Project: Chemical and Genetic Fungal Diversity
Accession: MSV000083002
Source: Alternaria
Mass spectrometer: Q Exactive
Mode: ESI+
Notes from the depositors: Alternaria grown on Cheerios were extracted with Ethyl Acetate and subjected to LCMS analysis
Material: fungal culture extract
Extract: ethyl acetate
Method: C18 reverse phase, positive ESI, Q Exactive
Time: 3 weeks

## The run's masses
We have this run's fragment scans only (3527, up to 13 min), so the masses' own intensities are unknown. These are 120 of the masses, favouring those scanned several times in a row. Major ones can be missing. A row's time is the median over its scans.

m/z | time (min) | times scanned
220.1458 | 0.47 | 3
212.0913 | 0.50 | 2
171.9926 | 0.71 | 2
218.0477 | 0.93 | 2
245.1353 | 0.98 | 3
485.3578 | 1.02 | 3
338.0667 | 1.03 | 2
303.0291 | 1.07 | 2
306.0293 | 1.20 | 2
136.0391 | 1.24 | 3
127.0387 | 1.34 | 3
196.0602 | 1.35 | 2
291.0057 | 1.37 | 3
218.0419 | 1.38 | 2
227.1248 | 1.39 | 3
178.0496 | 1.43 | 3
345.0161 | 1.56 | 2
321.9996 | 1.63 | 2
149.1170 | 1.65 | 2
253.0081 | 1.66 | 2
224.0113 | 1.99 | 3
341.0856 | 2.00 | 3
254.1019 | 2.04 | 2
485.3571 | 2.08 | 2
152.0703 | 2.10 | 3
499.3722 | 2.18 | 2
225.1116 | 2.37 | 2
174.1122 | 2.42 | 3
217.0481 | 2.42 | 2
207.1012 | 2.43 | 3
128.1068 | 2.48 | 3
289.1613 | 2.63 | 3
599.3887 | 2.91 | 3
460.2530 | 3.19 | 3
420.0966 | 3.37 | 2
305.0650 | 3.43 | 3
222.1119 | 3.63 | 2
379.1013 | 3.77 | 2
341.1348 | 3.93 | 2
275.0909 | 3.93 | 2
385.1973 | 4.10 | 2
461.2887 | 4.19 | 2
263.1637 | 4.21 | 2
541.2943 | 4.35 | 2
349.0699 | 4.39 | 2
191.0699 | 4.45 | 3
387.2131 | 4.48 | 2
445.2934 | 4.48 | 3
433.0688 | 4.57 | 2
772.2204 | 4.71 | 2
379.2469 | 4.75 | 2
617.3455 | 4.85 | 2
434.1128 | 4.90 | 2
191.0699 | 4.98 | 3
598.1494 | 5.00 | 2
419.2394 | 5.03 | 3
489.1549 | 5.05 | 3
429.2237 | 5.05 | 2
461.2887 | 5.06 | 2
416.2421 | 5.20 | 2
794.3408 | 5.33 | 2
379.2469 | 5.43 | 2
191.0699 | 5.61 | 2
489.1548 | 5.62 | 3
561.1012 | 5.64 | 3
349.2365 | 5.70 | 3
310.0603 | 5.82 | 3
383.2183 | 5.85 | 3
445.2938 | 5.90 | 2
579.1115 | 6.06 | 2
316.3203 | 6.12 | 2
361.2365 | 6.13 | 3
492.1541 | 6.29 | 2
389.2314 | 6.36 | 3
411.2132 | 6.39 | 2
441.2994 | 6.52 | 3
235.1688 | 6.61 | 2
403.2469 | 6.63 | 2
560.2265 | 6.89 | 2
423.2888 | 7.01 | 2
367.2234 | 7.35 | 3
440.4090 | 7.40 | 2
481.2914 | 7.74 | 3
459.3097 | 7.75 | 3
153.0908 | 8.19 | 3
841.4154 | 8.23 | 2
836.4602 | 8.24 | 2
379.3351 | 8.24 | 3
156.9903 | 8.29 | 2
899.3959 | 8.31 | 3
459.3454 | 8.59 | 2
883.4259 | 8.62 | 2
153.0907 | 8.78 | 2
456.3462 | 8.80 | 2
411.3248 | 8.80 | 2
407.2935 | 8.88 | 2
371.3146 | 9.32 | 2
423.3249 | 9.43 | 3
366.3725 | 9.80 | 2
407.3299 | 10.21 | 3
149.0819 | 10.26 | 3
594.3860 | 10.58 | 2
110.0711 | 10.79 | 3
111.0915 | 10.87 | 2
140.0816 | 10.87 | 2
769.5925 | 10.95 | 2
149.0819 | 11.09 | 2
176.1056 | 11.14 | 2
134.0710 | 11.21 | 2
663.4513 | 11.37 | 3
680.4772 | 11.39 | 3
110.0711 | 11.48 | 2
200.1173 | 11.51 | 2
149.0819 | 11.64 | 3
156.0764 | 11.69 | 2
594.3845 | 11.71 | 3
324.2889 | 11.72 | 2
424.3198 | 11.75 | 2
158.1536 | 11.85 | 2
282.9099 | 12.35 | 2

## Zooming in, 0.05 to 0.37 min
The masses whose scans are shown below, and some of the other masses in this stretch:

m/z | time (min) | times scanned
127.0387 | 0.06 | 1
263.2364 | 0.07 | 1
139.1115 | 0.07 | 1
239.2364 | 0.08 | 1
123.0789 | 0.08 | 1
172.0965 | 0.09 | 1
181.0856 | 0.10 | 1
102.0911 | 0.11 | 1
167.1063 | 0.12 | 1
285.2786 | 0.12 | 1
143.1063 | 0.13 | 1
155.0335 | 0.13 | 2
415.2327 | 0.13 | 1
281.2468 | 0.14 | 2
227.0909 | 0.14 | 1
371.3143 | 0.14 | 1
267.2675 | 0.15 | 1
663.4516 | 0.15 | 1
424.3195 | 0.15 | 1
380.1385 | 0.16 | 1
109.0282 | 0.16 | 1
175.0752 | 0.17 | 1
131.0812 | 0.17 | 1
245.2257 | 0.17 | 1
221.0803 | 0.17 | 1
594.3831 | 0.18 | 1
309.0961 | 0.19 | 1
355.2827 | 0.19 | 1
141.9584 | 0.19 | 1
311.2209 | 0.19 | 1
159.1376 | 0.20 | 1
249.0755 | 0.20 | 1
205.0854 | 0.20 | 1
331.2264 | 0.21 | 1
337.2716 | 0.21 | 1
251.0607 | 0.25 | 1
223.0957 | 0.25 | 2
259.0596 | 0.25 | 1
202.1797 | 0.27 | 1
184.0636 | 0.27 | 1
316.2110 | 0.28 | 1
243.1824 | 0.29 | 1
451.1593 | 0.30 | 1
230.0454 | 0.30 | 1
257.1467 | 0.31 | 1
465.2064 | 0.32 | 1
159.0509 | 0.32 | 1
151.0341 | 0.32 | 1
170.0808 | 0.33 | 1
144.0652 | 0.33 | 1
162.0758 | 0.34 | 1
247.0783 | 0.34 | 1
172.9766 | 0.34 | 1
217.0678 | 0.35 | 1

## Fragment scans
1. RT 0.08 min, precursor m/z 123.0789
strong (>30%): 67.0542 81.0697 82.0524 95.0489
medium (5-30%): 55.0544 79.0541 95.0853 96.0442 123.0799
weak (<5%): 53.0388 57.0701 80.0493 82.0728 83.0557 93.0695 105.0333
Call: The ion is C8H11O+. (p = 0.92).
Assigned peaks:
m/z 123.0799 precursor
m/z 95.0853 C7H11+ (CO lost)
m/z 95.0489 C6H7O+ (C2H4 lost)
m/z 81.0697 C6H9+ (C2H2O lost)
m/z 79.0541 C6H7+ (C2H4O lost)
m/z 67.0542 C5H7+ (C3H4O lost)
m/z 55.0544 C4H7+ (C4H4O lost)

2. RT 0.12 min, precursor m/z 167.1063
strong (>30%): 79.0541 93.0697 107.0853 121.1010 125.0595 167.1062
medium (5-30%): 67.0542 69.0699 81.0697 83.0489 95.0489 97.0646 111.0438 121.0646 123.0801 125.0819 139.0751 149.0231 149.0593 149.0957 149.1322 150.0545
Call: Neutral losses: H2O to 149.0957, C3H6 to 125.0595, CH2O2 to 121.1010, C2H4O2 to 107.0853. By mass alone: 149.0957 C10H13O+, 139.0751 C8H11O2+, 125.0595 C7H9O2+, 123.0801 C8H11O+, 121.1010 C9H13+, 121.0646 C8H9O+, 111.0438 C6H7O2+, 107.0853 C8H11+, 97.0646 C6H9O+, 95.0489 C6H7O+, 93.0697 C7H9+, 83.0489 C5H7O+, 81.0697 C6H9+, 79.0541 C6H7+, 69.0699 C5H9+, 67.0542 C5H7+.

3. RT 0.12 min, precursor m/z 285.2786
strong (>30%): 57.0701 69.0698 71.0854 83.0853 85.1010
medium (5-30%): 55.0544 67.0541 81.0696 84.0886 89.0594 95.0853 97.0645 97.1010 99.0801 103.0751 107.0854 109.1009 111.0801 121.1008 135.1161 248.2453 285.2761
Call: Tentatively the lipid FA 16:0 ethyl ester (C18H36O2, [M+H]+). (p = 0.52).
Assigned peaks:
m/z 285.2761 precursor
m/z 135.1161 C10H15+
m/z 121.1008 C9H13+
m/z 111.0801 C7H11O+
m/z 109.1009 C8H13+
m/z 107.0854 C8H11+
m/z 103.0751 C5H11O2+ (C13H26 lost)
m/z 99.0801 C6H11O+ (C12H26O lost)
m/z 97.1010 C7H13+ (C11H24O2 lost)
m/z 97.0645 C6H9O+
m/z 95.0853 C7H11+
m/z 85.1010 C6H13+
m/z 83.0853 C6H11+
m/z 81.0696 C6H9+
m/z 71.0854 C5H11+
m/z 69.0698 C5H9+
m/z 67.0541 C5H7+
m/z 57.0701 C4H9+
m/z 55.0544 C4H7+

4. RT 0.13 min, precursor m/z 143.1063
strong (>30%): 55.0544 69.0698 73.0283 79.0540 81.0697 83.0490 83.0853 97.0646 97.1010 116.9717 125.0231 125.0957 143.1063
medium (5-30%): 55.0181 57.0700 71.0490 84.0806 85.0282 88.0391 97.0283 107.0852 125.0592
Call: Neutral losses: H2O to 125.0957, CH2O2 to 97.1010, C2H6O to 97.0646, C2H4O2 to 83.0853. By mass alone: 125.0957 C8H13O+, 97.1010 C7H13+, 97.0646 C6H9O+, 85.0282 C4H5O2+, 84.0806 C5H10N+, 83.0853 C6H11+, 83.0490 C5H7O+, 81.0697 C6H9+, 73.0283 C3H5O2+, 71.0490 C4H7O+, 69.0698 C5H9+, 57.0700 C4H9+, 55.0544 C4H7+, 55.0181 C3H3O+.

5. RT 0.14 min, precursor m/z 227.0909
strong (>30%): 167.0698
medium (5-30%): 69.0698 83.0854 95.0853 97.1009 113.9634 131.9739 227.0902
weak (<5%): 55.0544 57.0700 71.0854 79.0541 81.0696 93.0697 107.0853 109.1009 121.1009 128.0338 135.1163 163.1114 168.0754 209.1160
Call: Likely formula C11H14O5 ([M+H]+, ion C11H15O5+). (p = 0.75).
Assigned peaks:
m/z 227.0902 precursor
m/z 167.0698 C9H11O3+ (C2H4O2 lost)
m/z 121.1009 C9H13+ (C2H2O5 lost)
m/z 97.1009 C7H13+ (C4H2O5 lost)
m/z 95.0853 C7H11+ (C4H4O5 lost)
m/z 83.0854 C6H11+ (C5H4O5 lost)
m/z 81.0696 C6H9+ (C5H6O5 lost)
m/z 69.0698 C5H9+ (C6H6O5 lost)
m/z 57.0700 C4H9+ (C7H6O5 lost)

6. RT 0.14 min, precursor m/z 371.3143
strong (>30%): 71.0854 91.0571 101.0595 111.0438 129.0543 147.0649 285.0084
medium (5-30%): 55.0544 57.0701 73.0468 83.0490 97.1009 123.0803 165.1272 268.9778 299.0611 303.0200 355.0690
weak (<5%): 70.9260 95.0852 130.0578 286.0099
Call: Tentatively Di(2-ethylhexyl) adipate, CCCCC(CC)COC(=O)CCCCC(=O)OCC(CC)CCCC (C22H42O4, [M+H]+). (p = 0.62). Class: Fatty Acyls.
Assigned peaks:
m/z 165.1272 C11H17O+
m/z 147.0649 C6H11O4+
m/z 129.0543 C6H9O3+
m/z 123.0803 C8H11O+
m/z 111.0438 C6H7O2+
m/z 101.0595 C5H9O2+
m/z 97.1009 C7H13+
m/z 83.0490 C5H7O+
m/z 71.0854 C5H11+
m/z 57.0701 C4H9+
m/z 55.0544 C4H7+
Ranked candidates for C22H42O4 [M+H]+:
Di(2-ethylhexyl) adipate, CCCCC(CC)COC(=O)CCCCC(=O)OCC(CC)CCCC, p=62%
Dioctyl adipate, CCCCCCCCOC(=O)CCCCC(=O)OCCCCCCCC, p=7%
not listed, p=31%

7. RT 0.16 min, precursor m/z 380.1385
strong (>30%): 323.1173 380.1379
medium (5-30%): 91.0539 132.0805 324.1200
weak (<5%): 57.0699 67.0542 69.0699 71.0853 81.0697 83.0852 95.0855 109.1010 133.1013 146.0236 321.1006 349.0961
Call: Likely Benzomalvin B, CN1C(=O)c2ccccc2-n2c(nc3ccccc3c2=O)C1=Cc1ccccc1 (C24H17N3O2, [M+H]+). (p = 0.88). Class: Pyrimidodiazepines.
Assigned peaks:
m/z 380.1379 precursor
m/z 349.0961 C23H13N2O2+ (CH5N lost)
m/z 323.1173 C22H15N2O+ (C2H3NO lost)
m/z 321.1006 C22H13N2O+ (C2H5NO lost)
m/z 132.0805 C9H10N+
m/z 91.0539 C7H7+ benzyl/tropylium
m/z 81.0697 C6H9+
Ranked candidates for C24H17N3O2 [M+H]+:
Benzomalvin B, CN1C(=O)c2ccccc2-n2c(nc3ccccc3c2=O)C1=Cc1ccccc1, p=88%
not listed, p=12%

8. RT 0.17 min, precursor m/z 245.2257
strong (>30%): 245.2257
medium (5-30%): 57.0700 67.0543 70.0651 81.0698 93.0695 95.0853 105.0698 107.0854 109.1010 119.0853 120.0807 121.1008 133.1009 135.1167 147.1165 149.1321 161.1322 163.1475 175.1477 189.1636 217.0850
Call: Neutral losses: C4H8 to 189.1636. By mass alone: 163.1475 C12H19+, 161.1322 C12H17+, 149.1321 C11H17+, 147.1165 C11H15+, 135.1167 C10H15+, 133.1009 C10H13+, 121.1008 C9H13+, 119.0853 C9H11+, 109.1010 C8H13+, 107.0854 C8H11+, 105.0698 C8H9+, 95.0853 C7H11+, 93.0695 C7H9+, 81.0698 C6H9+, 67.0543 C5H7+, 57.0700 C4H9+.

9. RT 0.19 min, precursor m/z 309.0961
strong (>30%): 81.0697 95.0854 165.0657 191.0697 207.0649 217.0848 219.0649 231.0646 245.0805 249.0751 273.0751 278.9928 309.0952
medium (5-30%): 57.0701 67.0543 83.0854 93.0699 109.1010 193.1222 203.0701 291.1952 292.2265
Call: The ion is C15H17O7+. (p = 0.99).
Assigned peaks:
m/z 309.0952 precursor
m/z 273.0751 C15H13O5+ (2 H2O lost)
m/z 249.0751 C13H13O5+ (C2H4O2 lost)
m/z 245.0805 C14H13O4+ (CH2O2 + H2O lost)
m/z 231.0646 C13H11O4+ (C2H6O3 lost)
m/z 219.0649 C12H11O4+ (C3H6O3 lost)
m/z 217.0848 C13H13O3+ (C2H4O4 lost)
m/z 207.0649 C11H11O4+ (C4H6O3 lost)
m/z 203.0701 C12H11O3+ (C3H6O4 lost)
m/z 193.1222 C12H17O2+ (C3O5 lost)
m/z 191.0697 C11H11O3+ (C4H6O4 lost)
m/z 109.1010 C8H13+ (C7H4O7 lost)
m/z 95.0854 C7H11+
m/z 93.0699 C7H9+
m/z 83.0854 C6H11+
m/z 81.0697 C6H9+
m/z 67.0543 C5H7+
m/z 57.0701 C4H9+

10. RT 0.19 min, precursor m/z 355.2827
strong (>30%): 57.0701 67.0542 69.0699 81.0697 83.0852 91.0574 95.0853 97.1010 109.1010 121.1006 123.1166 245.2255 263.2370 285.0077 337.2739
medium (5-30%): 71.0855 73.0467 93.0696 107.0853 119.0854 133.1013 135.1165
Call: Likely formula C21H38O4 ([M+H]+, ion C21H39O4+). (p = 0.82). Class: Glycerolipids.
Assigned peaks:
m/z 337.2739 C21H37O3+ (H2O lost)
m/z 263.2370 C18H31O+ (C3H8O3 lost)
m/z 245.2255 C18H29+
m/z 135.1165 C10H15+
m/z 133.1013 C10H13+
m/z 123.1166 C9H15+
m/z 121.1006 C9H13+
m/z 119.0854 C9H11+
m/z 109.1010 C8H13+
m/z 107.0853 C8H11+
m/z 97.1010 C7H13+
m/z 95.0853 C7H11+
m/z 93.0696 C7H9+
m/z 83.0852 C6H11+
m/z 81.0697 C6H9+
m/z 71.0855 C5H11+
m/z 69.0699 C5H9+
m/z 67.0542 C5H7+
m/z 57.0701 C4H9+

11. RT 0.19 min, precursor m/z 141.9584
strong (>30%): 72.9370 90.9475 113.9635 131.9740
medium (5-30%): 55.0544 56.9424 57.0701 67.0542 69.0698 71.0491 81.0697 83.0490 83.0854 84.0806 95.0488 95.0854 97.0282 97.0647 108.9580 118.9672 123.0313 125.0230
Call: Reads as inorganic or metal-containing ion. (p = 0.80)

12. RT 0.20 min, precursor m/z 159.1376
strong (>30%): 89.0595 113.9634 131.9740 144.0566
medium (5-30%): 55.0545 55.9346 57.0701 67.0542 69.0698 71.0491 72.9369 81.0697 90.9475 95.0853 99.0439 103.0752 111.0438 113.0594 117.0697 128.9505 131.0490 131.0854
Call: Likely formula C9H18O2 ([M+H]+, ion C9H19O2+). Much of the strong signal is not assigned to this ion.

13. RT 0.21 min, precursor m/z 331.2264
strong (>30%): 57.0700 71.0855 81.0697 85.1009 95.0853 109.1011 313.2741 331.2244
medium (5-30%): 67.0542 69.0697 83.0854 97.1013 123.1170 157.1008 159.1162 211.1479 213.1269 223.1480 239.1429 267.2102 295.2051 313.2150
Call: The ion is C21H31O3+. (p = 1.00).
Assigned peaks:
m/z 331.2244 precursor
m/z 313.2150 C21H29O2+ (H2O lost)
m/z 295.2051 C21H27O+ (2 H2O lost)
m/z 267.2102 C20H27+ (CH2O2 + H2O lost)
m/z 213.1269 C15H17O+ (C6H14O2 lost)
m/z 211.1479 C16H19+ (C5H12O3 lost)
m/z 159.1162 C12H15+ (C9H16O3 lost)
m/z 157.1008 C12H13+ (C9H18O3 lost)
m/z 123.1170 C9H15+
m/z 109.1011 C8H13+
m/z 97.1013 C7H13+
m/z 95.0853 C7H11+
m/z 85.1009 C6H13+
m/z 83.0854 C6H11+
m/z 81.0697 C6H9+
m/z 71.0855 C5H11+
m/z 69.0697 C5H9+
m/z 67.0542 C5H7+
m/z 57.0700 C4H9+

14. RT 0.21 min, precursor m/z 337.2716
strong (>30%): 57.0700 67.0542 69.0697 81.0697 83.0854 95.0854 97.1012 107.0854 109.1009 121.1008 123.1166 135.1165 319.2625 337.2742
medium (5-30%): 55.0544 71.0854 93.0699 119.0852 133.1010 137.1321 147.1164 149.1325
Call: Appears at about the same time as scan 10, and the two masses fit one molecule, C21H38O4, as [M+H]+ there and [M+H-H2O]+ here. That would make the ion C21H37O3+.
Assigned peaks:
m/z 337.2742 precursor
m/z 319.2625 C21H35O2+ (H2O lost)
m/z 149.1325 C11H17+ (C10H20O3 lost)
m/z 147.1164 C11H15+ (C10H22O3 lost)
m/z 137.1321 C10H17+
m/z 135.1165 C10H15+
m/z 133.1010 C10H13+
m/z 123.1166 C9H15+
m/z 121.1008 C9H13+
m/z 119.0852 C9H11+
m/z 109.1009 C8H13+
m/z 107.0854 C8H11+
m/z 97.1012 C7H13+
m/z 95.0854 C7H11+
m/z 93.0699 C7H9+
m/z 83.0854 C6H11+
m/z 81.0697 C6H9+
m/z 71.0854 C5H11+
m/z 69.0697 C5H9+
m/z 67.0542 C5H7+
m/z 57.0700 C4H9+
m/z 55.0544 C4H7+

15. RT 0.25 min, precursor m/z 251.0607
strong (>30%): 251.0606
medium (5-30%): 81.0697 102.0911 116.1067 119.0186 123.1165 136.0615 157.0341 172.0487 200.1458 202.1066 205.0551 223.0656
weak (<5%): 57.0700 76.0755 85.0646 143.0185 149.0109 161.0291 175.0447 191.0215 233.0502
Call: Formula candidates: C9H16ClN2O2S+ 0.11. Neutral losses: H2O to 233.0502, CO to 223.0656, CH2O2 to 205.0551, C5H8O4 to 119.0186.

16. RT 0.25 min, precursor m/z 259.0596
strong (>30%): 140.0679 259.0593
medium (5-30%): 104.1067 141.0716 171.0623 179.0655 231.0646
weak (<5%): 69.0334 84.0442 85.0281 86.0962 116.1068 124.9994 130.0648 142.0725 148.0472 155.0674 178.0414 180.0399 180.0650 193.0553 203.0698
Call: The ion is C14H11O5+. A better scan would help confirm this.

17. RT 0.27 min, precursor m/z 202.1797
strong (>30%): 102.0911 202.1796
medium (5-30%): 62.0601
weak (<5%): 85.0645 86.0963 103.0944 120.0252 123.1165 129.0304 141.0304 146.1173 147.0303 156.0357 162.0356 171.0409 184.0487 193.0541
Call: Likely 4-Hydroxy-1-(2-hydroxyethyl)-2,2,6,6-tetramethylpiperidine, CC1(C)CC(O)CC(C)(C)N1CCO (C11H23NO2, [M+H]+). (p = 0.76). Class: Piperidines.
Assigned peaks:
m/z 202.1796 precursor
m/z 146.1173 C7H16NO2+ (C4H8 lost)
m/z 123.1165 C9H15+
m/z 102.0911 C5H12NO+ (C6H12O lost)
m/z 85.0645 C5H9O+ (C6H15NO lost)
m/z 62.0601 C2H8NO+ (C9H16O lost)
Ranked candidates for C11H23NO2 [M+H]+:
4-Hydroxy-1-(2-hydroxyethyl)-2,2,6,6-tetramethylpiperidine, CC1(C)CC(O)CC(C)(C)N1CCO, p=76%
1-(2-hydroxyethyl)-2,2,5,6-tetramethylpiperidin-4-ol, CC1C(O)CC(C)(C)N(CCO)C1C, p=4%
1-(2-hydroxyethyl)-2,2,5,5-tetramethylpiperidin-4-ol, CC1(C)CN(CCO)C(C)(C)CC1O, p=4%
not listed, p=16%

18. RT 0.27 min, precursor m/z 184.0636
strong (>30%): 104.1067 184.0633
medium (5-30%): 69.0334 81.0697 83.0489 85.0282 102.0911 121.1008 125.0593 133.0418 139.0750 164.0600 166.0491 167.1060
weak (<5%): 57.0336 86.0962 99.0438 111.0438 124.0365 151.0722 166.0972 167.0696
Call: Tentatively choline sulfate, C[N+](C)(C)CCOS(=O)(=O)[O-] (C5H13NO4S, [M+H]+). (p = 0.66). Class: Organic sulfuric acids and derivatives. A better scan would help confirm this.
Assigned peaks:
m/z 184.0633 precursor
m/z 104.1067 C5H14NO+ (SO3 lost)
m/z 102.0911 C5H12NO+ (H2O3S lost)
m/z 99.0438 C5H7O2+
m/z 86.0962 C5H12N+ (H2O4S lost)
m/z 85.0282 C4H5O2+
m/z 83.0489 C5H7O+
m/z 69.0334 C4H5O+
Ranked candidates for C5H13NO4S [M+H]+:
choline sulfate, C[N+](C)(C)CCOS(=O)(=O)[O-], p=66%
not listed, p=34%

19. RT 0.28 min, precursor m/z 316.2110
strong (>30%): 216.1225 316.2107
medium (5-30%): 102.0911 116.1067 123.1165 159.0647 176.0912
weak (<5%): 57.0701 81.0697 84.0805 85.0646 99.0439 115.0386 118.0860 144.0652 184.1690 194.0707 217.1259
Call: Tentatively COC(=O)CCC(=O)OCCN1C(C)(C)CC(O)CC1(C)C (C16H29NO5, [M+H]+). (p = 0.64).
Assigned peaks:
m/z 316.2107 precursor
m/z 216.1225 C10H18NO4+ (C6H12O lost)
m/z 176.0912 C7H14NO4+ (C9H16O lost)
m/z 159.0647 C7H11O4+ (C9H19NO lost)
m/z 123.1165 C9H15+ (C7H15NO5 lost)
m/z 118.0860 C5H12NO2+ (C11H18O3 lost)
m/z 116.1067 C6H14NO+
m/z 115.0386 C5H7O3+
m/z 102.0911 C5H12NO+
m/z 85.0646 C5H9O+
m/z 84.0805 C5H10N+
Ranked candidates for C16H29NO5 [M+H]+:
COC(=O)CCC(=O)OCCN1C(C)(C)CC(O)CC1(C)C, p=64%
C=C(CC(=O)OC)OOCCN1C(C)(C)CC(O)CC1(C)C, p=6%
COC(=O)CCC(=O)OCCN1C(C)(C)CCC(O)C1(C)C, p=3%
not listed, p=27%

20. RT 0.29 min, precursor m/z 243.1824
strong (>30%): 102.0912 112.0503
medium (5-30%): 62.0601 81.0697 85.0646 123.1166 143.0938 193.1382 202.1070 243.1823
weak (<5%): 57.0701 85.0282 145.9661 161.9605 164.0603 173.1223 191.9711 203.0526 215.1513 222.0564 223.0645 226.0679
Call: By mass alone: 123.1166 C9H15+, 112.0503 C4H6N3O+, 102.0912 C5H12NO+, 81.0697 C6H9+, 62.0601 C2H8NO+.

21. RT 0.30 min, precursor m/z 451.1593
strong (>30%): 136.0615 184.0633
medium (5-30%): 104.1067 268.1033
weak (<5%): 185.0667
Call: By mass alone: 136.0615 C5H6N5+, 104.1067 C5H14NO+.

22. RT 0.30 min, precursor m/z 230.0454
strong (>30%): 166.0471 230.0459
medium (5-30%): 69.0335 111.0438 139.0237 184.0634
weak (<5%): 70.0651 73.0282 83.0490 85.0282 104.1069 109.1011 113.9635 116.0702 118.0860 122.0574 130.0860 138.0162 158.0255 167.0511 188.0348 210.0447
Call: Likely formula C7H13NO4S ([M+Na]+, ion C7H13NNaO4S+). (p = 0.96). Class: Carboxylic acids and derivatives.
Assigned peaks:
m/z 230.0459 precursor
m/z 166.0471 C6H9NNaO3+ (CH4OS lost)
m/z 130.0860 C6H12NO2+ (CHNaO2S lost)
m/z 122.0574 C5H9NNaO+ (C2H4O3S lost)
m/z 111.0438 C6H7O2+
m/z 70.0651 C4H8N+ (C3H5NaO4S lost)
m/z 69.0335 C4H5O+ (C3H8NNaO3S lost)
Ranked candidates for C7H13NO4S [M+Na]+:
N-Acetylmethionine sulfoxide, CC(=O)NC(CCS(C)=O)C(=O)O, p=29%
not listed, p=71%

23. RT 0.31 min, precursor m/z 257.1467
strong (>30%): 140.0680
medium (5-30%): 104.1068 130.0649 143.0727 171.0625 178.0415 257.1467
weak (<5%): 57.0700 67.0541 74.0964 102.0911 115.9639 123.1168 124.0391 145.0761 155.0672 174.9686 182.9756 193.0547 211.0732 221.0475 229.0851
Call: The ion is C10H22N2NaO4+. A better scan would help confirm this. (p = 0.91).
Assigned peaks:
m/z 257.1467 precursor
m/z 171.0625 C6H12NaO4+ (C4H10N2 lost)
m/z 140.0680 C5H11NNaO2+ (C5H11NO2 lost)
m/z 130.0649 C9H8N+
m/z 124.0391 C6H6NO2+
m/z 104.1068 C5H14NO+ (C5H8NNaO3 lost)

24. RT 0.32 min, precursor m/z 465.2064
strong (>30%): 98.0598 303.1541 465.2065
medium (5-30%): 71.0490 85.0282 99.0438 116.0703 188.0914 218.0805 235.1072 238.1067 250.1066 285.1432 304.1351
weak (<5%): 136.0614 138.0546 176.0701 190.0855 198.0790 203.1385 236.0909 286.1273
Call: [M+H]+ of C19H32N2O11; a weak lead is COC1=C(NC(CCC(N)=O)COC2OC(CO)C(O)C(O)C2O)CC(O)(CO)CC1=O or something close to it. (p = 0.52).
Assigned peaks:
m/z 465.2065 precursor
m/z 303.1541 C13H23N2O6+ (C6H10O5 lost)
m/z 285.1432 C13H21N2O5+ (C6H12O6 lost)
m/z 250.1066 C13H16NO4+
m/z 238.1067 C12H16NO4+
m/z 235.1072 C12H15N2O3+
m/z 218.0805 C12H12NO3+
m/z 188.0914 C8H14NO4+
m/z 176.0701 C10H10NO2+
m/z 116.0703 C5H10NO2+
m/z 99.0438 C5H7O2+
m/z 98.0598 C5H8NO+
m/z 85.0282 C4H5O2+
m/z 71.0490 C4H7O+
Ranked candidates for C19H32N2O11 [M+H]+:
COC1=C(NC(CCC(N)=O)COC2OC(CO)C(O)C(O)C2O)CC(O)(CO)CC1=O, p=26%
COC1=C(NC(CCC(N)=O)COC2C(CO)OC(O)C(O)C2O)CC(O)(CO)CC1=O, p=13%
not listed, p=61%

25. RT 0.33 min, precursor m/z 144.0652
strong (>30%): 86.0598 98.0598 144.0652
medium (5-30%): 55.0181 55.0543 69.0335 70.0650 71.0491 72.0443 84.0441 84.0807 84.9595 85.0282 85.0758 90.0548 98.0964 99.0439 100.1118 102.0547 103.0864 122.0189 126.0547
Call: The ion is C6H10NO3+. (p = 0.99).
Assigned peaks:
m/z 144.0652 precursor
m/z 126.0547 C6H8NO2+ (H2O lost)
m/z 102.0547 C4H8NO2+ (C2H2O lost)
m/z 99.0439 C5H7O2+ (CH3NO lost)
m/z 98.0598 C5H8NO+ (CH2O2 lost)
m/z 90.0548 C3H8NO2+ (C3H2O lost)
m/z 86.0598 C4H8NO+ (C2H2O2 lost)
m/z 85.0282 C4H5O2+ (C2H5NO lost)
m/z 84.0441 C4H6NO+ (C2H4O2 lost)
m/z 72.0443 C3H6NO+ (C3H4O2 lost)
m/z 71.0491 C4H7O+ (C2H3NO2 lost)
m/z 70.0650 C4H8N+ (C2H2O3 lost)
m/z 69.0335 C4H5O+ (C2H5NO2 lost)
m/z 55.0543 C4H7+ (C2H3NO3 lost)
m/z 55.0181 C3H3O+ (C3H7NO2 lost)

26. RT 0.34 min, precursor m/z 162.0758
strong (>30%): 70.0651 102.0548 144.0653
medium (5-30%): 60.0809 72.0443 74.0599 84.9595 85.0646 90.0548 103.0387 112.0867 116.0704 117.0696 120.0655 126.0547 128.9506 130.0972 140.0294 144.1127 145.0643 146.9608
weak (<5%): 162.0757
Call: Likely formula C6H11NO4 ([M+H]+, ion C6H12NO4+). (p = 0.96).
Assigned peaks:
m/z 162.0757 precursor
m/z 144.0653 C6H10NO3+ (H2O lost)
m/z 126.0547 C6H8NO2+ (2 H2O lost)
m/z 120.0655 C4H10NO3+ (C2H2O lost)
m/z 116.0704 C5H10NO2+ (CH2O2 lost)
m/z 103.0387 C4H7O3+ (C2H5NO lost)
m/z 102.0548 C4H8NO2+ (C2H4O2 lost)
m/z 90.0548 C3H8NO2+ (C3H4O2 lost)
m/z 85.0646 C5H9O+ (CH3NO3 lost)
m/z 74.0599 C3H8NO+ (C3H4O3 lost)
m/z 72.0443 C3H6NO+ (C3H6O3 lost)
m/z 70.0651 C4H8N+ (C2H4O4 lost)
m/z 60.0809 C3H10N+ (C3H2O4 lost)

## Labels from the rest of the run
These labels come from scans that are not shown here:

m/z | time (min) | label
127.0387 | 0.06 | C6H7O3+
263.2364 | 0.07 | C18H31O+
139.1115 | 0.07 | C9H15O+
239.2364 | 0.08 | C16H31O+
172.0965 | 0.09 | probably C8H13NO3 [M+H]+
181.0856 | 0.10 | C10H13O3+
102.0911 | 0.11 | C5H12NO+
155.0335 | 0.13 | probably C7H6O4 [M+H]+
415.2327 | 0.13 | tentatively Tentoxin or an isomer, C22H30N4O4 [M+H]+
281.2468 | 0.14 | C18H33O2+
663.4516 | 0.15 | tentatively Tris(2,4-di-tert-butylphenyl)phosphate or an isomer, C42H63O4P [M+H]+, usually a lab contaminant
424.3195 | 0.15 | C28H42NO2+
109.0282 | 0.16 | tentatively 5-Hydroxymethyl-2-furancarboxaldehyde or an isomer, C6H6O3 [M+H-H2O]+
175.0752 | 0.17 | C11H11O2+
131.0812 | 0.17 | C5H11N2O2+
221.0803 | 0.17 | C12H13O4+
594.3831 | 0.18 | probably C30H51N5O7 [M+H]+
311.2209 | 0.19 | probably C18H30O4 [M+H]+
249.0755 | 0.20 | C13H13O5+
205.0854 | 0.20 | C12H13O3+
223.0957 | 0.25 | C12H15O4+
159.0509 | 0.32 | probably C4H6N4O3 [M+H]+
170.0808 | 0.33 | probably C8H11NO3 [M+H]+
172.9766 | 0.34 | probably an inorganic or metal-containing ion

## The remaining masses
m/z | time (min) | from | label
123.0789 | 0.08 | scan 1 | C8H11O+
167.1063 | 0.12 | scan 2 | unknown
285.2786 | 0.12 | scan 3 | tentatively FA 16:0 ethyl ester, C18H36O2 [M+H]+
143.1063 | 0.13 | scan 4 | unknown
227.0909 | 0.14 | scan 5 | probably C11H14O5 [M+H]+
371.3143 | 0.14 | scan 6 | tentatively Di(2-ethylhexyl) adipate, C22H42O4 [M+H]+, usually a lab contaminant
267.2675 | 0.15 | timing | probably [M+H-H2O]+ of the molecule that gives 285.2786 (tentatively FA 16:0 ethyl ester)
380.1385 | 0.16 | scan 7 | likely Benzomalvin B, C24H17N3O2 [M+H]+
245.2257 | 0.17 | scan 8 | unknown
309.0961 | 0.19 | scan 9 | C15H17O7+
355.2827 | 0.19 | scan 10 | probably C21H38O4 [M+H]+
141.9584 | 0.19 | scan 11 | probably an inorganic or metal-containing ion
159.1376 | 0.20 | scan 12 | probably C9H18O2 [M+H]+ (the spectrum may be mixed)
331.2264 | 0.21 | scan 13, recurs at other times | C21H31O3+ (perhaps background, or a peak's tail)
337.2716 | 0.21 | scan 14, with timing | probably [M+H-H2O]+ of the molecule that gives 355.2827 (C21H38O4)
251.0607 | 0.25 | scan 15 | unknown
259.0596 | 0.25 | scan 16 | probably C14H11O5+
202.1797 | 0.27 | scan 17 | likely 4-Hydroxy-1-(2-hydroxyethyl)-2,2,6,6-tetramethylpiperidine, C11H23NO2 [M+H]+, usually a lab contaminant
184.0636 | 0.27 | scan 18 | tentatively choline sulfate, C5H13NO4S [M+H]+
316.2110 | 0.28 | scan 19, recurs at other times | tentatively COC(=O)CCC(=O)OCCN1C(C)(C)CC(O)CC1(C)C, C16H29NO5 [M+H]+, usually a lab contaminant (perhaps background, or a peak's tail)
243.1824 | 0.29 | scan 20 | unknown
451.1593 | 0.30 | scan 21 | unknown
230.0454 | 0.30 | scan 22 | probably C7H13NO4S [M+Na]+
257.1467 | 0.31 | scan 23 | probably C10H22N2NaO4+
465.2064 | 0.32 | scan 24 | tentatively COC1=C(NC(CCC(N)=O)COC2OC(CO)C(O)C(O)C2O)CC(O)(CO)CC1=O or an isomer, C19H32N2O11 [M+H]+
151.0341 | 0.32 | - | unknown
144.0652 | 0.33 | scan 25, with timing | probably [M+H-H2O]+ of the molecule that gives 162.0758 (C6H11NO4)
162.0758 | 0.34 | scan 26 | probably C6H11NO4 [M+H]+
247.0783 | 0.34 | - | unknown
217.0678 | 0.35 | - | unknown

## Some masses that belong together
- At 0.12 min, 2 masses probably come from one molecule, tentatively FA 16:0 ethyl ester (C18H36O2): 285.2786 [M+H]+ and 267.2675 [M+H-H2O]+.
- At 0.19 min, 2 masses probably come from one molecule, C21H38O4: 355.2827 [M+H]+ and 337.2716 [M+H-H2O]+.
- At 0.34 min, 2 masses probably come from one molecule, C6H11NO4: 162.0758 [M+H]+ and 144.0652 [M+H-H2O]+.